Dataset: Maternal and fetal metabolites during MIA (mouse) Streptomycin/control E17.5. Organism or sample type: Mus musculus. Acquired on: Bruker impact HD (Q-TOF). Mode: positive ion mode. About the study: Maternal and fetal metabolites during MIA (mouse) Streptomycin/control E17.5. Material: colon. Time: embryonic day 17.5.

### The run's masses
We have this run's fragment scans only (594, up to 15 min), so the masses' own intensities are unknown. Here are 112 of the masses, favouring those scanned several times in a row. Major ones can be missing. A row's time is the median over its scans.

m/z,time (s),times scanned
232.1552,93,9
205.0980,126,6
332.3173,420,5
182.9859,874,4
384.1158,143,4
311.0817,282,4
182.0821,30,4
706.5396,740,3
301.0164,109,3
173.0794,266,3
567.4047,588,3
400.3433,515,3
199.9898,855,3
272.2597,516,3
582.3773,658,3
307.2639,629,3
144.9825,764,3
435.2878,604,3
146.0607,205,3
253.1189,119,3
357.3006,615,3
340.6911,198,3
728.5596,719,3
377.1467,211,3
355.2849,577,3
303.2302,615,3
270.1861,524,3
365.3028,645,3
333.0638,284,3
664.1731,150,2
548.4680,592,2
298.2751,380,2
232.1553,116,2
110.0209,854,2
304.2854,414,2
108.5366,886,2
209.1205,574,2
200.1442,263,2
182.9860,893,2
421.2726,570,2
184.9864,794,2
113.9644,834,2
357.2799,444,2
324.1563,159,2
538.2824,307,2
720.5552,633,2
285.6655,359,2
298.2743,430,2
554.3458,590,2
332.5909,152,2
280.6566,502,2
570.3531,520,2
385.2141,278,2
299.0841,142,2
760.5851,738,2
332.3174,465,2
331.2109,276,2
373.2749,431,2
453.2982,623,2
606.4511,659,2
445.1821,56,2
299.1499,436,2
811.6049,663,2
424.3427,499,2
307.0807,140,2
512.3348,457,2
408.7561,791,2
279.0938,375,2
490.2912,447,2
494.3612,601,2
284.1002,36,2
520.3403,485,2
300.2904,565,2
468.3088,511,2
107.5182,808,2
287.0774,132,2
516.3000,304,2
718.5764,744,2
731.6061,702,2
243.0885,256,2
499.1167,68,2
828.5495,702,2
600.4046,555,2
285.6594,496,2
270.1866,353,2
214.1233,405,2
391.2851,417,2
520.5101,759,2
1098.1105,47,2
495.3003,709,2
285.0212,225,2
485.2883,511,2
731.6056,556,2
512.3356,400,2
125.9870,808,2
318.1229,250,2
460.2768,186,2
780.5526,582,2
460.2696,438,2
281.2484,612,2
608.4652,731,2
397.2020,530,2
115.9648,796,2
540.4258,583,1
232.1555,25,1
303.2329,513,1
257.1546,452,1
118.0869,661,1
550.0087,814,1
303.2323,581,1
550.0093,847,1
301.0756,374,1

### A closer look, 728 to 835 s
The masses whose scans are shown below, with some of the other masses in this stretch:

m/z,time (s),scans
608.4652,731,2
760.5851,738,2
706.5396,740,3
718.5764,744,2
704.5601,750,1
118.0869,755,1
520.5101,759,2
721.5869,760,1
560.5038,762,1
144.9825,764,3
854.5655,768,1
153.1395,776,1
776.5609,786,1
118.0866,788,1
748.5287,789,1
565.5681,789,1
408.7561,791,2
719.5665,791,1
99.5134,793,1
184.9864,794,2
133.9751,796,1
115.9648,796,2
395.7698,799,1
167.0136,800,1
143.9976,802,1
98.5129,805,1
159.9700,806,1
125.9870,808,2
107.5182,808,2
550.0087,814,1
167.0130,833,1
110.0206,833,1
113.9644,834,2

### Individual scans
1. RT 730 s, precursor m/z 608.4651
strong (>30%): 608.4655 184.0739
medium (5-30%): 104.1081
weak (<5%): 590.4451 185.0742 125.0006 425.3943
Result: lysophosphatidylcholine; LPC 24:0; C32H66NO7P; [M+H]+. Branching and the place of the chain on the backbone are not determined.
Annotated peaks:
  104.1081: C5H14NO+
  125.0006: C2H6O4P+
  184.0739: C5H15NO4P+
  608.4655: C32H67NO7P+ precursor

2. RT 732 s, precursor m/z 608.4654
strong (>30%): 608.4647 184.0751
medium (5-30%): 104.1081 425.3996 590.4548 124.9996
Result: [M+H]+ of LPC 24:0, C32H66NO7P (rule-based lipid annotation).
Annotated peaks:
  104.1081: C5H14NO+
  124.9996: C2H6O4P+
  425.3996: C27H53O3+
  590.4548: C32H65NO6P+ (H2O lost)
  608.4647: C32H67NO7P+ precursor

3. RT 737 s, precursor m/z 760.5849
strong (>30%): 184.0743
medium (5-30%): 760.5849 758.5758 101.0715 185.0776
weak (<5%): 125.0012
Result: C42H83NO8P+; most likely C42H82NO8P as [M+H]+. No structure assigned. Confidence 0.96. Likely class: Glycerophospholipids.
Annotated peaks:
  125.0012: C2H6O4P+
  184.0743: C5H15NO4P+
  760.5849: C42H83NO8P+ precursor

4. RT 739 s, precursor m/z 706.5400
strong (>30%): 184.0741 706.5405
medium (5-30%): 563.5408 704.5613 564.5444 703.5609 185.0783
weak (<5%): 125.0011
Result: PC 30:0, C38H76NO8P, [M+H]+; phosphatidylcholine by its class-specific fragments. Only the total of carbons and double bonds is known.
Annotated peaks:
  125.0011: C2H6O4P+
  184.0741: C5H15NO4P+
  563.5408: C37H71O3+
  706.5405: C38H77NO8P+ precursor

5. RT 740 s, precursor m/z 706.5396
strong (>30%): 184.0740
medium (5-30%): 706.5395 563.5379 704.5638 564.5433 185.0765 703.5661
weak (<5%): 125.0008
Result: PC 30:0, C38H76NO8P, [M+H]+; phosphatidylcholine by its class-specific fragments.
Annotated peaks:
  125.0008: C2H6O4P+
  184.0740: C5H15NO4P+
  706.5395: C38H77NO8P+ precursor

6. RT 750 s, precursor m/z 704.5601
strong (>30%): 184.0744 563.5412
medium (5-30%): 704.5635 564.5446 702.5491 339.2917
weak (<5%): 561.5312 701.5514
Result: Best ion formula, uncertain: C39H79NO7P+. Confidence 0.87. Likely class: Glycerophospholipids.
Annotated peaks:
  184.0744: C5H15NO4P+
  339.2917: C21H39O3+
  563.5412: C37H71O3+
  704.5635: C39H79NO7P+ precursor

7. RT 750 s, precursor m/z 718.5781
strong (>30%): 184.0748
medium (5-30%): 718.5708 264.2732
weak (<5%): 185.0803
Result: Level 3: PC O-32:1 | C40H80NO7P | [M+H]+.
Annotated peaks:
  184.0748: C5H15NO4P+
  718.5708: C40H81NO7P+ precursor

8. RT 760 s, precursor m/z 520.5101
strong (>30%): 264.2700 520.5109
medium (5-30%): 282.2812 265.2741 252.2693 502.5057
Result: Level 3: Cer 18:1;O2/16:0 | C34H67NO3 | [M+H-H2O]+.
Annotated peaks:
  252.2693: C17H34N+
  264.2700: C18H34N+
  282.2812: C18H36NO+
  520.5109: C34H66NO2+ precursor

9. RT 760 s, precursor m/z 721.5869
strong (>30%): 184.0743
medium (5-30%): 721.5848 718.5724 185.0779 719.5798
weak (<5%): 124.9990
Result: C39H82N2O7P+; most likely C39H81N2O7P as [M+H]+. No structure assigned. Confidence 0.83.
Annotated peaks:
  124.9990: C4HN2O3+
  184.0743: C5H15NO4P+
  721.5848: C39H82N2O7P+ precursor

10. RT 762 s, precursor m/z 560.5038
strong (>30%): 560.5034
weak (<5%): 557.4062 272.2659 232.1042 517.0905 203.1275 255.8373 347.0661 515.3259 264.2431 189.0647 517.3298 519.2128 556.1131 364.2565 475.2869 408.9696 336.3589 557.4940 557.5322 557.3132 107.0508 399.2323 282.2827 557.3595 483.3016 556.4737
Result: Composition C34H67NNaO3+; not identified further. This ion alone may not settle the call.

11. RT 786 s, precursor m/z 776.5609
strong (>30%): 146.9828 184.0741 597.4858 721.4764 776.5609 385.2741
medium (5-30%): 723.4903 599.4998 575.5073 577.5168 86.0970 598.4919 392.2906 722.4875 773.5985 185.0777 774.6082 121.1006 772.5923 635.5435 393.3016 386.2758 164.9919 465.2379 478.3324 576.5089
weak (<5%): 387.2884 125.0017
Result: Best ion formula, uncertain: C45H79NO7P+. The call may need more than this one scan. Confidence 0.76.
Annotated peaks:
  86.0970: C5H12N+
  184.0741: C5H15NO4P+
  393.3016: C24H41O4+
  478.3324: C24H49NO6P+
  575.5073: C37H67O4+
  597.4858: C32H70O7P+
  635.5435: C43H71O3+
  776.5609: C45H79NO7P+ precursor

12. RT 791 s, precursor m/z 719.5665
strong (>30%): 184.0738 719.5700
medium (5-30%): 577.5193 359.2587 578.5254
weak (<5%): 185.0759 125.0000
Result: C39H80N2O7P+; most likely C39H79N2O7P as [M+H]+. No structure assigned. Confidence 0.90.
Annotated peaks:
  125.0000: C2H6O4P+
  184.0738: C5H15NO4P+
  359.2587: C23H35O3+
  719.5700: C39H80N2O7P+ precursor

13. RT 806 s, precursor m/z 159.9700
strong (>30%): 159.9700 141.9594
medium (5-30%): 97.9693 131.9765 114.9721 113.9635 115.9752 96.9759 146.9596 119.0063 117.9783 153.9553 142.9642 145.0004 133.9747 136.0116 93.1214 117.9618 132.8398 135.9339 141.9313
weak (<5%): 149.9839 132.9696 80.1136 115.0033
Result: Best ion formula, uncertain: C4H2NO4S+.

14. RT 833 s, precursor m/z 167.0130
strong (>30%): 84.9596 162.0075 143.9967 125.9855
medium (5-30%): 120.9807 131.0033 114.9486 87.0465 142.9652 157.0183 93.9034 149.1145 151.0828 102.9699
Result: Reads as inorganic or metal-containing ion. Confidence 0.80.

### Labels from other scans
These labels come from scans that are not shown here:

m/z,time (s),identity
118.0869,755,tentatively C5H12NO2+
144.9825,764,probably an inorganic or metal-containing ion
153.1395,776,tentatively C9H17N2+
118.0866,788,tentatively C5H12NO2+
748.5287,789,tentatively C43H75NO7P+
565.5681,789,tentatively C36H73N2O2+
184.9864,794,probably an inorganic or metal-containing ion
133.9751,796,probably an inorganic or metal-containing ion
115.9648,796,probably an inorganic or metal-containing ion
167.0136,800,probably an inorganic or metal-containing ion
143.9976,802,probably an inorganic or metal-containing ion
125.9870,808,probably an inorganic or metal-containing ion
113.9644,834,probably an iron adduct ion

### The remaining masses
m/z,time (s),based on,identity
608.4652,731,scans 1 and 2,"LPC 24:0, C32H66NO7P [M+H]+"
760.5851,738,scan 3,probably C42H82NO8P [M+H]+
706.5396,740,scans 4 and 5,"PC 30:0, C38H76NO8P [M+H]+"
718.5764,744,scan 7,"PC O-32:1, C40H80NO7P [M+H]+"
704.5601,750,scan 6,tentatively C39H79NO7P+
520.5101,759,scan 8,"Cer 18:1;O2/16:0, C34H67NO3 [M+H-H2O]+"
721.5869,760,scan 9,probably C39H81N2O7P [M+H]+
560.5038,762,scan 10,probably C34H67NNaO3+
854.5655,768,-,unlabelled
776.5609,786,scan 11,tentatively C45H79NO7P+
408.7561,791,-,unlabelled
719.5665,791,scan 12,probably C39H79N2O7P [M+H]+
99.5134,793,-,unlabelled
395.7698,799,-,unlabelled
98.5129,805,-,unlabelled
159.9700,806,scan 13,tentatively C4H2NO4S+
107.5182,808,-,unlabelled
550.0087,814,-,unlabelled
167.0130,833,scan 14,probably an inorganic or metal-containing ion
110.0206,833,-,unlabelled